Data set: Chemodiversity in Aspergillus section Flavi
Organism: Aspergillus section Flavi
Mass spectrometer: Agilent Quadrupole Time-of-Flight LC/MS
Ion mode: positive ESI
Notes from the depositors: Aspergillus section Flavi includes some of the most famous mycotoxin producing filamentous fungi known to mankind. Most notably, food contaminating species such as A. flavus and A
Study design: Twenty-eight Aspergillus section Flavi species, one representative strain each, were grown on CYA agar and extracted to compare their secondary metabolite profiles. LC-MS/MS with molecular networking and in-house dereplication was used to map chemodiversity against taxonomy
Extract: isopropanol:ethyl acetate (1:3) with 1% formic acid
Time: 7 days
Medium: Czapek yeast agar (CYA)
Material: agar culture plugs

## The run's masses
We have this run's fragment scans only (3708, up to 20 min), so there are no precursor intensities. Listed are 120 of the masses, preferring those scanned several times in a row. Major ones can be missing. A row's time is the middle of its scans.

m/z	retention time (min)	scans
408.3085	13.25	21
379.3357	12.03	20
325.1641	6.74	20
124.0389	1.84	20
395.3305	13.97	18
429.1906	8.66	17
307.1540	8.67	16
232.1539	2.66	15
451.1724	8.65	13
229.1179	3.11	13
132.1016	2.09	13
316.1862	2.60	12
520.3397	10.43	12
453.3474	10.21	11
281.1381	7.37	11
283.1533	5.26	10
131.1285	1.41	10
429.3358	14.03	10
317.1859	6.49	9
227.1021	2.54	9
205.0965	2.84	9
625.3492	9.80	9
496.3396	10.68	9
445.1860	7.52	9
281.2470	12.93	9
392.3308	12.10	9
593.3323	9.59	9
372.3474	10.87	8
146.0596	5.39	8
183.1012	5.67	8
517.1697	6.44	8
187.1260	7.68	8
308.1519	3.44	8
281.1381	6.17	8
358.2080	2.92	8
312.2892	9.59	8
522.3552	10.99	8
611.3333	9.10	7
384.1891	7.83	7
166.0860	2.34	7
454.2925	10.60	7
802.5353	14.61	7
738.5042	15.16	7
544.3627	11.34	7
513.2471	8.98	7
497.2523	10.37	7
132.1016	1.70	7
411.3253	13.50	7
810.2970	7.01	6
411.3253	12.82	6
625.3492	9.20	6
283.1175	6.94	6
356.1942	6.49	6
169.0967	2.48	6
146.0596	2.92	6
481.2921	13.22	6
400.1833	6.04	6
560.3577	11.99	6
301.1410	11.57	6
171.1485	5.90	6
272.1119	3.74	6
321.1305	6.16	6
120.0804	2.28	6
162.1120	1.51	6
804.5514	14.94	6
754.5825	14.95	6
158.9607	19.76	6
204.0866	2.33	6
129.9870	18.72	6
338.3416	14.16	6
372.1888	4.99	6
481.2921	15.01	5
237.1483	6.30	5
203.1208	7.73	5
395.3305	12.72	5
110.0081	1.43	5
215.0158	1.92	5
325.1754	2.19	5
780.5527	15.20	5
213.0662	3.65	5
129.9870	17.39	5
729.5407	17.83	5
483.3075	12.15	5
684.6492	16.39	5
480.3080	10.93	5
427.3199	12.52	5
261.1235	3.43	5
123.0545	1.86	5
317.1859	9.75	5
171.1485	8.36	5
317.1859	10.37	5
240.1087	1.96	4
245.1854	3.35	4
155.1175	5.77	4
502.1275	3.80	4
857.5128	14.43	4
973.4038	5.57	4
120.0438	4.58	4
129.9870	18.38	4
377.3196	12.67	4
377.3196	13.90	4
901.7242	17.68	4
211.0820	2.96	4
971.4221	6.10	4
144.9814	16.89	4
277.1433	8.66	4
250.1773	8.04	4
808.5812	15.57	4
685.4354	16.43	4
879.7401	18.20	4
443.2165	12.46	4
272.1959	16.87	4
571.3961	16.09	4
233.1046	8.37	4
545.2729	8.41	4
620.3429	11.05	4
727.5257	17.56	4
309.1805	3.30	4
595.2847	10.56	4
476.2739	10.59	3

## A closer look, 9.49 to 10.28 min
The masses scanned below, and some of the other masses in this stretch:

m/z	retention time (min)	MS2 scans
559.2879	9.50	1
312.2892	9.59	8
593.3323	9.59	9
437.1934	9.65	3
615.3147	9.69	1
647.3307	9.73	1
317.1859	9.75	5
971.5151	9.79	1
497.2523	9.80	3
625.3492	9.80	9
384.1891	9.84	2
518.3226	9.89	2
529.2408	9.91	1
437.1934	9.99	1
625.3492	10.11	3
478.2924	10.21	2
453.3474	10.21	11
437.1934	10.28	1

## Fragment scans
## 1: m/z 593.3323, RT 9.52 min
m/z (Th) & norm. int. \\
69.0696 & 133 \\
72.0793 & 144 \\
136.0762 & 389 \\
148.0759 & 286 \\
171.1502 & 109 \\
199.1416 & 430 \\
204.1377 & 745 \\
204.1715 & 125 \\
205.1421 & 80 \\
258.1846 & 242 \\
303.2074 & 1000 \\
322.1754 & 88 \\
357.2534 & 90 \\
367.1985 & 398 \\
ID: Ion C33H45N4O6+, likely [M+H]+ of C33H44N4O6; structure open. Likely class: Carboxylic acids and derivatives. A better scan would help confirm this.
Peaks:
  69.0696: C5H9+
  136.0762: C8H10NO+
  148.0759: C9H10NO+
  204.1377: C13H18NO+
  258.1846: C17H24NO+
  303.2074: C18H27N2O2+
  322.1754: C16H24N3O4+
  357.2534: C22H33N2O2+

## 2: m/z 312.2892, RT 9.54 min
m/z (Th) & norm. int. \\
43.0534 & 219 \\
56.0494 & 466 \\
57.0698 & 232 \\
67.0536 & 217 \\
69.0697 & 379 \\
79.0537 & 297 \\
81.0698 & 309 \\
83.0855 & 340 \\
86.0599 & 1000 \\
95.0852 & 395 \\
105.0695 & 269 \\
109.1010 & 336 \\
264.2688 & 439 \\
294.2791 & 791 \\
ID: A weak lead: SPB 19:2;O2, C19H37NO2, [M+H]+.
Peaks:
  43.0534: C3H7+
  56.0494: C3H6N+
  57.0698: C4H9+
  67.0536: C5H7+
  69.0697: C5H9+
  79.0537: C6H7+
  81.0698: C6H9+
  83.0855: C6H11+
  86.0599: C4H8NO+
  95.0852: C7H11+
  105.0695: C8H9+
  109.1010: C8H13+
  264.2688: C18H34N+
  294.2791: C19H36NO+

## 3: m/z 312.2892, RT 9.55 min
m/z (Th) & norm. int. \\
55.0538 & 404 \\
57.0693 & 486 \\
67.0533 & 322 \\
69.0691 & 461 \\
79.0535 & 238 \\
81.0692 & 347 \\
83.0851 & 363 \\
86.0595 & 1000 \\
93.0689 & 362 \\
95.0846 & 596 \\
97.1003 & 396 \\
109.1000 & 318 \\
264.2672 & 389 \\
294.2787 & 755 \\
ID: A weak lead: SPB 19:2;O2, C19H37NO2, [M+H]+.
Peaks:
  55.0538: C4H7+
  57.0693: C4H9+
  67.0533: C5H7+
  69.0691: C5H9+
  79.0535: C6H7+
  81.0692: C6H9+
  83.0851: C6H11+
  86.0595: C4H8NO+
  93.0689: C7H9+
  95.0846: C7H11+
  97.1003: C7H13+
  109.1000: C8H13+
  264.2672: C18H34N+
  294.2787: C19H36NO+

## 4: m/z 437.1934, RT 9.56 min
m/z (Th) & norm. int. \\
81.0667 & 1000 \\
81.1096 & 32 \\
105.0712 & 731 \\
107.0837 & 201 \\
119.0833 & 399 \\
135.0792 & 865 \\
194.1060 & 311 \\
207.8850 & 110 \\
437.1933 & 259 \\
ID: Tentatively Eplerenone, COC(=O)C1CC2=CC(=O)CCC2(C)C23OC2CC2(C)C(CCC24CCC(=O)O4)C13 or a related isomer (C24H30O6, [M+Na]+).
Structure candidates for C24H30O6 [M+Na]+, most likely first:
  Eplerenone, COC(=O)C1CC2=CC(=O)CCC2(C)C23OC2CC2(C)C(CCC24CCC(=O)O4)C13, p=0.49
  not listed, p=0.51
Peaks:
  135.0792: C9H11O+
  437.1933: C24H30NaO6+ (precursor)

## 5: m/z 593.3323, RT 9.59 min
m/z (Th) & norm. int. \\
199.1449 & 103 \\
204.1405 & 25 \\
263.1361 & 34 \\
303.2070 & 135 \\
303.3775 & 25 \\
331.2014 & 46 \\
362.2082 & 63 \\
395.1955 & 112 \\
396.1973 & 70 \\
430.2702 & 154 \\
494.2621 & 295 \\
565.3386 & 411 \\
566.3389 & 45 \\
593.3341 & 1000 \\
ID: Ion formula probably C33H45N4O6+.
Structure candidates for C33H44N4O6 [M+H]+, most likely first:
  CC(C)CC1NC(=O)C(C(C)C)NC(=O)C(Cc2ccccc2)NC(=O)C(Cc2ccccc2)OC(=O)C(C)(C)NC1=O (in silico), p=0.08
  CC(C)CC1NC(=O)C(C)NC(=O)C(Cc2ccccc2)NC(=O)C(CC(C)C)OC(=O)C(Cc2ccccc2)NC1=O, p=0.03
  not listed, p=0.89
Peaks:
  303.2070: C18H27N2O2+
  331.2014: C19H27N2O3+
  395.1955: C23H27N2O4+
  396.1973: C18H28N4O6+•
  430.2702: C24H36N3O4+
  494.2621: C28H36N3O5+
  565.3386: C32H45N4O5+
  593.3341: C33H45N4O6+ (precursor)

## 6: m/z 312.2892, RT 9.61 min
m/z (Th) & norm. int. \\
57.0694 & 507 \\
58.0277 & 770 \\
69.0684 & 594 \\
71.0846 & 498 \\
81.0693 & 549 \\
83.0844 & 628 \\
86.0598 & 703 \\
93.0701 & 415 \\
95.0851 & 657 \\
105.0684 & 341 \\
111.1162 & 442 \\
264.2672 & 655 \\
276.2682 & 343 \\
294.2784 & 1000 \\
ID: A weak lead: SPB 19:2;O2, C19H37NO2, [M+H]+.
Peaks:
  57.0694: C4H9+
  58.0277: C2H4NO+
  71.0846: C5H11+
  81.0693: C6H9+
  83.0844: C6H11+
  86.0598: C4H8NO+
  93.0701: C7H9+
  95.0851: C7H11+
  111.1162: C8H15+
  264.2672: C18H34N+
  276.2682: C19H34N+
  294.2784: C19H36NO+

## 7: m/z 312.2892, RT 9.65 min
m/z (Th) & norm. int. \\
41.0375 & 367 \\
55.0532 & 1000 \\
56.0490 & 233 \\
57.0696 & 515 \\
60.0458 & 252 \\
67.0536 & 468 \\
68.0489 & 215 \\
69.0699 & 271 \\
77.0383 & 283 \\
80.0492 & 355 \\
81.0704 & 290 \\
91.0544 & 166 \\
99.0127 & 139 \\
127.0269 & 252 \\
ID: Ion C19H38NO2+, likely [M+H]+ of C19H37NO2; structure open.
Peaks:
  55.0532: C4H7+
  56.0490: C3H6N+
  57.0696: C4H9+
  67.0536: C5H7+
  68.0489: C4H6N+
  69.0699: C5H9+
  77.0383: C6H5+
  80.0492: C5H6N+
  81.0704: C6H9+
  91.0544: C7H7+

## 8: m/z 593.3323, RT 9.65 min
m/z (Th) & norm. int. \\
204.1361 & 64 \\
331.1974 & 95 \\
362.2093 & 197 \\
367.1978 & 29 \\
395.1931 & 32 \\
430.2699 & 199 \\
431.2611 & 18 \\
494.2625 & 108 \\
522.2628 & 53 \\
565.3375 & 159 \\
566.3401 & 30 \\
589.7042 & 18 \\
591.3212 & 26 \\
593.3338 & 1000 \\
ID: Ion C33H45N4O6+, likely [M+H]+ of C33H44N4O6; structure open. Likely class: Carboxylic acids and derivatives. A better scan would help confirm this.
Peaks:
  331.1974: C14H27N4O5+
  367.1978: C17H27N4O5+
  395.1931: C18H27N4O6+
  430.2699: C24H36N3O4+
  494.2625: C28H36N3O5+
  565.3375: C32H45N4O5+
  593.3338: C33H45N4O6+ (precursor)

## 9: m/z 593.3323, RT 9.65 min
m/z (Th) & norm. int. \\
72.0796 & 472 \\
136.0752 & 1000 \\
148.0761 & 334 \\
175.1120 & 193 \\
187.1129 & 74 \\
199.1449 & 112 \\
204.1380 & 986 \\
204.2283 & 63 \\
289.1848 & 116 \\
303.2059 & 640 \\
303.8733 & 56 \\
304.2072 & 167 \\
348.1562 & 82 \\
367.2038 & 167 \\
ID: Ion C33H45N4O6+, likely [M+H]+ of C33H44N4O6; structure open. Likely class: Carboxylic acids and derivatives. A better scan would help confirm this.
Peaks:
  136.0752: C8H10NO+
  148.0761: C9H10NO+
  175.1120: C12H15O+
  204.1380: C13H18NO+
  289.1848: C12H25N4O4+
  303.2059: C18H27N2O2+
  367.2038: C27H27O+

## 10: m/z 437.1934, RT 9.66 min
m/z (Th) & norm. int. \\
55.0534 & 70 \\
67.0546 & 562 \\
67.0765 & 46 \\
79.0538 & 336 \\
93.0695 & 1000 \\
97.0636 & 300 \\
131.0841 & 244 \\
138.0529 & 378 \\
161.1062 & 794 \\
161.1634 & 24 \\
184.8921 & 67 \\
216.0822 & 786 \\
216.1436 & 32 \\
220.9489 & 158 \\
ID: Ion formula probably C24H30NaO6+. A better scan would help confirm this.
Structure candidates for C24H30O6 [M+Na]+, most likely first:
  Eplerenone, COC(=O)C1CC2=CC(=O)CCC2(C)C23OC2CC2(C)C(CCC24CCC(=O)O4)C13, p=0.31
  not listed, p=0.69
Peaks:
  55.0534: C4H7+
  67.0546: C5H7+
  79.0538: C6H7+
  93.0695: C7H9+
  97.0636: C6H9O+

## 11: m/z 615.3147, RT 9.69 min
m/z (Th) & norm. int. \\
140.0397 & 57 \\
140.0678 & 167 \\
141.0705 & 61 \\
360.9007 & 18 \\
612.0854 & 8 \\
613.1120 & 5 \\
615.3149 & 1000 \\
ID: Ion C33H44N4NaO6+, likely [M+Na]+ of C33H44N4O6; structure open. Likely class: Carboxylic acids and derivatives. This ion alone may not settle the call.
Peaks:
  140.0678: C5H11NNaO2+
  615.3149: C33H44N4NaO6+ (precursor)

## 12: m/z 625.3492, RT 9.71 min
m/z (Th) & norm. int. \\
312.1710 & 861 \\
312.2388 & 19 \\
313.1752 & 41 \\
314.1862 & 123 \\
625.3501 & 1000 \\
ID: The ion is C36H45N6O4+. Likely class: Indoles and derivatives. A better scan would help confirm this.
Peaks:
  312.1710: C18H22N3O2+
  314.1862: C18H24N3O2+
  625.3501: C36H45N6O4+ (precursor)

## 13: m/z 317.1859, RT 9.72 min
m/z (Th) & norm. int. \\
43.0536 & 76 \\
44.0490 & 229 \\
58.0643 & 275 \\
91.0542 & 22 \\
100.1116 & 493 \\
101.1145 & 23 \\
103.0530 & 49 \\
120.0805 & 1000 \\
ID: Candidate ion formulas, none certain: C18H25N2O3+, score 0.83. If right, neutral C18H24N2O3, [M+H]+. Assuming C18H25N2O3+: assigned ions: 120.0805 C8H10N+, 103.0530 C8H7+, 100.1116 C6H14N+, 58.0643 C3H8N+, 44.0490 C2H6N+, 43.0536 C3H7+. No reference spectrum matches.

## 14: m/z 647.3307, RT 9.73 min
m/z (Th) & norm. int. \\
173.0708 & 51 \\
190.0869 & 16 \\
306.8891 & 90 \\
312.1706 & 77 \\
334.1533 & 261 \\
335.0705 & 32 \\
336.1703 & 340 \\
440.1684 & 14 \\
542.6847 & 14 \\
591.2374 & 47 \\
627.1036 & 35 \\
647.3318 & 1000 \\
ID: Ion C36H44N6NaO4+, likely [M+Na]+ of C36H44N6O4; structure open. Likely class: Indoles and derivatives. This ion alone may not settle the call.
Peaks:
  173.0708: C10H9N2O+
  647.3318: C36H44N6NaO4+ (precursor)

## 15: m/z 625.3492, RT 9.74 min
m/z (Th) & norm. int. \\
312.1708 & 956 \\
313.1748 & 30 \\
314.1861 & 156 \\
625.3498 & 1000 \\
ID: Appears at about the same time as scan 14, and the two masses fit one molecule, C36H44N6O4, as [M+Na]+ there and [M+H]+ here. That would make the ion C36H45N6O4+.
Peaks:
  312.1708: C18H22N3O2+
  314.1861: C18H24N3O2+
  625.3498: C36H45N6O4+ (precursor)

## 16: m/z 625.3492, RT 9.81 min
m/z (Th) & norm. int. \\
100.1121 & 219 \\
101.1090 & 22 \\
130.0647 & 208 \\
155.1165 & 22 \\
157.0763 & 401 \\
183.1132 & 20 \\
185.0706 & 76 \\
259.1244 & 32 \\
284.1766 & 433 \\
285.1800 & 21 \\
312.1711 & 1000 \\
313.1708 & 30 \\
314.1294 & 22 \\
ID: Comes out with scan 14, and the two masses fit one molecule, C36H44N6O4, as [M+Na]+ there and [M+H]+ here. So this ion is probably C36H45N6O4+.
Peaks:
  100.1121: C6H14N+
  130.0647: C9H8N+
  157.0763: C10H9N2+
  185.0706: C11H9N2O+
  312.1711: C18H22N3O2+

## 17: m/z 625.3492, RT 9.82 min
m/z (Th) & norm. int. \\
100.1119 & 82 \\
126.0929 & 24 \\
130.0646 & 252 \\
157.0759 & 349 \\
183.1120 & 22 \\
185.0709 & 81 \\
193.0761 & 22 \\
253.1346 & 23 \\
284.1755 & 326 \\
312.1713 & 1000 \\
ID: Comes out with scan 14, and together they fit one molecule, C36H44N6O4, as [M+Na]+ there and [M+H]+ here. The ion is then C36H45N6O4+.
Peaks:
  100.1119: C6H14N+
  130.0646: C9H8N+
  157.0759: C10H9N2+
  185.0709: C11H9N2O+
  284.1755: C17H22N3O+

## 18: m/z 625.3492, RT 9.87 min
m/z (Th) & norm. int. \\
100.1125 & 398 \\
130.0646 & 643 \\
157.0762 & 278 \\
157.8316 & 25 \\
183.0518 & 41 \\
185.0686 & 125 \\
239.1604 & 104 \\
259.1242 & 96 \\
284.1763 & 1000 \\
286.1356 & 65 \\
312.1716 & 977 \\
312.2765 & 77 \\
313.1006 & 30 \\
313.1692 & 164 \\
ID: Elutes with scan 14, and the two masses fit one molecule, C36H44N6O4, as [M+Na]+ there and [M+H]+ here. The ion is then C36H45N6O4+.
Peaks:
  100.1125: C6H14N+
  130.0646: C9H8N+
  157.0762: C10H9N2+
  183.0518: C6H7N4O3+
  239.1604: C10H19N6O+
  313.1692: C22H21N2+

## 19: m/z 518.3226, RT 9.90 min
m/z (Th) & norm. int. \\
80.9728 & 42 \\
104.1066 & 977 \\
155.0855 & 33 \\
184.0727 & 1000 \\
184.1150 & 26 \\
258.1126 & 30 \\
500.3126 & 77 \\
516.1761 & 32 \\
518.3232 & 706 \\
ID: [M+H]+ of LPC 18:3, C26H48NO7P (rule-based lipid annotation).
Peaks:
  80.9728: H2O3P+
  104.1066: C5H14NO+
  184.0727: C5H15NO4P+
  500.3126: C26H47NO6P+
  518.3232: C26H49NO7P+ (precursor)

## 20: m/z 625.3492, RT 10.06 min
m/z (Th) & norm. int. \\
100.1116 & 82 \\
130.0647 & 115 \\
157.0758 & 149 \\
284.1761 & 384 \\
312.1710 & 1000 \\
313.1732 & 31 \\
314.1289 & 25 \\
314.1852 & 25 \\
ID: The ion is C36H45N6O4+. Likely class: Indoles and derivatives.
Peaks:
  100.1116: C6H14N+
  130.0647: C9H8N+
  157.0758: C10H9N2+
  284.1761: C17H22N3O+
  312.1710: C18H22N3O2+

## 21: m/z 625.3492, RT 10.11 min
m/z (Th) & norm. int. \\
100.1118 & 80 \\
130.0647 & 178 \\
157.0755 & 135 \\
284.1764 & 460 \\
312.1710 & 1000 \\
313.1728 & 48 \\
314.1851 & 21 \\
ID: The ion is C36H45N6O4+. Likely class: Indoles and derivatives.
Peaks:
  100.1118: C6H14N+
  130.0647: C9H8N+
  157.0755: C10H9N2+
  312.1710: C18H22N3O2+

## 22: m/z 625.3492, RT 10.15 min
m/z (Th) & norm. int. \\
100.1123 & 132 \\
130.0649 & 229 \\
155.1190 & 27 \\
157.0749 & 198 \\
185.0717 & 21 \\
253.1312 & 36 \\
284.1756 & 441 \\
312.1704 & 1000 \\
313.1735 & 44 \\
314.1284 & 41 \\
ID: The ion is C36H45N6O4+. Likely class: Indoles and derivatives.
Peaks:
  100.1123: C6H14N+
  130.0649: C9H8N+
  157.0749: C10H9N2+
  284.1756: C17H22N3O+
  312.1704: C18H22N3O2+
  314.1284: C20H16N3O+

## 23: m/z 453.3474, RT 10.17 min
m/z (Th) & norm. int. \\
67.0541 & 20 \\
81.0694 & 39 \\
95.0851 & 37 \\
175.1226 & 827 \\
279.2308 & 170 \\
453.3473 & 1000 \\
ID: Ion formula probably C29H45N2O2+.
Peaks:
  81.0694: C6H9+
  95.0851: C7H11+
  175.1226: C11H15N2+
  279.2308: C18H31O2+
  453.3473: C29H45N2O2+ (precursor)

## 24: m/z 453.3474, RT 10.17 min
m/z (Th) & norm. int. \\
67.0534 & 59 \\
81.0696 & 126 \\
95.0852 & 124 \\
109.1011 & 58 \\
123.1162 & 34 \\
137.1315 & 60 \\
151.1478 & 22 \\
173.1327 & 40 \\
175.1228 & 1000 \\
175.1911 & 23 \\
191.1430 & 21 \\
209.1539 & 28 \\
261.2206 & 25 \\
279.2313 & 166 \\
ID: Ion formula probably C29H45N2O2+.
Peaks:
  67.0534: C5H7+
  81.0696: C6H9+
  95.0852: C7H11+
  109.1011: C8H13+
  137.1315: C10H17+
  173.1327: C13H17+
  175.1228: C11H15N2+
  279.2313: C18H31O2+

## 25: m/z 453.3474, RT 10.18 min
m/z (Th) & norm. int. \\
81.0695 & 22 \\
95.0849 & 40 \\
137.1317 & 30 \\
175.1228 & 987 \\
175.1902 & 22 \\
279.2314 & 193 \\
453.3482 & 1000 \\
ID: Ion formula probably C29H45N2O2+.
Peaks:
  95.0849: C7H11+
  175.1228: C11H15N2+
  279.2314: C18H31O2+
  453.3482: C29H45N2O2+ (precursor)

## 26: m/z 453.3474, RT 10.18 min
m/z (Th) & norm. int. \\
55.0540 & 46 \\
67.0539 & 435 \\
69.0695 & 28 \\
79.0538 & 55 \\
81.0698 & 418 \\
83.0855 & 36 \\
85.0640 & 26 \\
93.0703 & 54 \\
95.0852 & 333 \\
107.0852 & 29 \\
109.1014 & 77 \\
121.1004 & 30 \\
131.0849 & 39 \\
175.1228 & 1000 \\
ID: Ion formula probably C29H45N2O2+. A better scan would help confirm this.
Peaks:
  55.0540: C4H7+
  67.0539: C5H7+
  79.0538: C6H7+
  81.0698: C6H9+
  93.0703: C7H9+
  95.0852: C7H11+
  109.1014: C8H13+
  175.1228: C11H15N2+

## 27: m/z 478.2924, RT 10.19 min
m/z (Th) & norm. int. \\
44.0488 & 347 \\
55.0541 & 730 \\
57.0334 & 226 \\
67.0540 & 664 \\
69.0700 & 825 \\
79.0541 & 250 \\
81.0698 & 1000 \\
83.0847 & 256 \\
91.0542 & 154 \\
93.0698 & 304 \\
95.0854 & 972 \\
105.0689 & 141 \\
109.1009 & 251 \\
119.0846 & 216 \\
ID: Ion C23H45NO7P+, likely [M+H]+ of C23H44NO7P; structure open. Likely class: Glycerophospholipids.
Peaks:
  44.0488: C2H6N+
  55.0541: C4H7+
  57.0334: C3H5O+
  67.0540: C5H7+
  69.0700: C5H9+
  79.0541: C6H7+
  81.0698: C6H9+
  83.0847: C6H11+
  91.0542: C7H7+
  93.0698: C7H9+
  95.0854: C7H11+
  105.0689: C8H9+
  109.1009: C8H13+
  119.0846: C9H11+

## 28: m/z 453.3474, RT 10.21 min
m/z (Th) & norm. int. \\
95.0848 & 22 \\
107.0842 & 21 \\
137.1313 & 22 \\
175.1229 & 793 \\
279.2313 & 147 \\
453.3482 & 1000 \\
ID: Ion formula probably C29H45N2O2+.
Peaks:
  175.1229: C11H15N2+
  279.2313: C18H31O2+
  453.3482: C29H45N2O2+ (precursor)

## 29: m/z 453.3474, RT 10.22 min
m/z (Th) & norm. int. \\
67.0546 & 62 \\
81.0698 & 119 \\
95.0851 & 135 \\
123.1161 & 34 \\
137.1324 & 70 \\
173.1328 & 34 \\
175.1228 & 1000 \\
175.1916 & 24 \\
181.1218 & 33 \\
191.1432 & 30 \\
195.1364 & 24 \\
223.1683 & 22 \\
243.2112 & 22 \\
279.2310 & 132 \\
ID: Ion formula probably C29H45N2O2+.
Peaks:
  67.0546: C5H7+
  81.0698: C6H9+
  95.0851: C7H11+
  137.1324: C10H17+
  175.1228: C11H15N2+
  279.2310: C18H31O2+

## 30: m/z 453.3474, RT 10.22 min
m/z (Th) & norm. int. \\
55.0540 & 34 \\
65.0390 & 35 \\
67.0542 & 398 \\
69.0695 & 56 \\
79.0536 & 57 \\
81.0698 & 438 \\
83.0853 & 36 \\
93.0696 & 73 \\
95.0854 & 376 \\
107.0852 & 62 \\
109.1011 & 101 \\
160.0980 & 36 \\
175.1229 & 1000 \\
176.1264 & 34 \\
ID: Ion formula probably C29H45N2O2+. A better scan would help confirm this.
Peaks:
  67.0542: C5H7+
  69.0695: C5H9+
  79.0536: C6H7+
  81.0698: C6H9+
  93.0696: C7H9+
  95.0854: C7H11+
  107.0852: C8H11+
  109.1011: C8H13+
  175.1229: C11H15N2+

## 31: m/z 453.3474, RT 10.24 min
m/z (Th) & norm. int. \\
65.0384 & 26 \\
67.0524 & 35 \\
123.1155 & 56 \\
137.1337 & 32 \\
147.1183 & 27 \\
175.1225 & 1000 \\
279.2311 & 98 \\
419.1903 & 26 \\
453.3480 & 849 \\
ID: Ion formula probably C29H45N2O2+.
Peaks:
  175.1225: C11H15N2+
  279.2311: C18H31O2+
  453.3480: C29H45N2O2+ (precursor)

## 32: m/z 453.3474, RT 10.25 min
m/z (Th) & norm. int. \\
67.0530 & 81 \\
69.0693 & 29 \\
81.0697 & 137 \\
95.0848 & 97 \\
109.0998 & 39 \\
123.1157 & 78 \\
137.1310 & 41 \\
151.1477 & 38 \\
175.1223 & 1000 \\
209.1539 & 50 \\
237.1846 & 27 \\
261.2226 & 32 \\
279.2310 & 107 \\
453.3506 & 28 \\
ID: Ion formula probably C29H45N2O2+.
Peaks:
  81.0697: C6H9+
  95.0848: C7H11+
  123.1157: C9H15+
  175.1223: C11H15N2+
  209.1539: C13H21O2+
  279.2310: C18H31O2+
  453.3506: C29H45N2O2+ (precursor)

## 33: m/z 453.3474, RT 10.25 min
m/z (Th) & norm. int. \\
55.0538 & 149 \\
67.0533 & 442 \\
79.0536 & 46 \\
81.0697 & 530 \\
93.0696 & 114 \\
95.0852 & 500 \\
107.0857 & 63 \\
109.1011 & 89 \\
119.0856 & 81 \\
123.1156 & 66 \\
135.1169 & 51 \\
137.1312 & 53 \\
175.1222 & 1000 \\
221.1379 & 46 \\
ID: Ion formula probably C29H45N2O2+. A better scan would help confirm this.
Peaks:
  55.0538: C4H7+
  67.0533: C5H7+
  79.0536: C6H7+
  81.0697: C6H9+
  93.0696: C7H9+
  95.0852: C7H11+
  107.0857: C8H11+
  109.1011: C8H13+
  119.0856: C9H11+
  123.1156: C9H15+
  135.1169: C10H15+
  137.1312: C10H17+
  175.1222: C11H15N2+

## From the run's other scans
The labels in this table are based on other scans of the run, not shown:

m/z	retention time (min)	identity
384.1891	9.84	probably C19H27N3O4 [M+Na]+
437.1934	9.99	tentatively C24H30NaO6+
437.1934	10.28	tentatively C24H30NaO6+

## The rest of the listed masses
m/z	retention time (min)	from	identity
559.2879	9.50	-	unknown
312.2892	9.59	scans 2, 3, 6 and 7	tentatively SPB 19:2;O2, C19H37NO2 [M+H]+
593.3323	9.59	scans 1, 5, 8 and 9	probably C33H44N4O6 [M+H]+
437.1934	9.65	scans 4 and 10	tentatively Eplerenone or an isomer, C24H30O6 [M+Na]+
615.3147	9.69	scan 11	probably C33H44N4O6 [M+Na]+
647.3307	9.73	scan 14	probably C36H44N6O4 [M+Na]+
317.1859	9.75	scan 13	unknown
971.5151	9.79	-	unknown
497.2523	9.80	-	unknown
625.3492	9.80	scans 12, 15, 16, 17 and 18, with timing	probably [M+H]+ of the molecule that gives 647.3307 (C36H44N6O4)
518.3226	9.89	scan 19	LPC 18:3, C26H48NO7P [M+H]+
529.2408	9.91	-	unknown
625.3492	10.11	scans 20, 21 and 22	C36H45N6O4+
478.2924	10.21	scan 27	probably C23H44NO7P [M+H]+
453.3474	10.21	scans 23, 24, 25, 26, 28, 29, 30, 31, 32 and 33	tentatively C29H45N2O2+

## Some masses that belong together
- At 9.73 min, 2 masses probably come from one molecule, C36H44N6O4: 647.3307 [M+Na]+ and 625.3492 [M+H]+.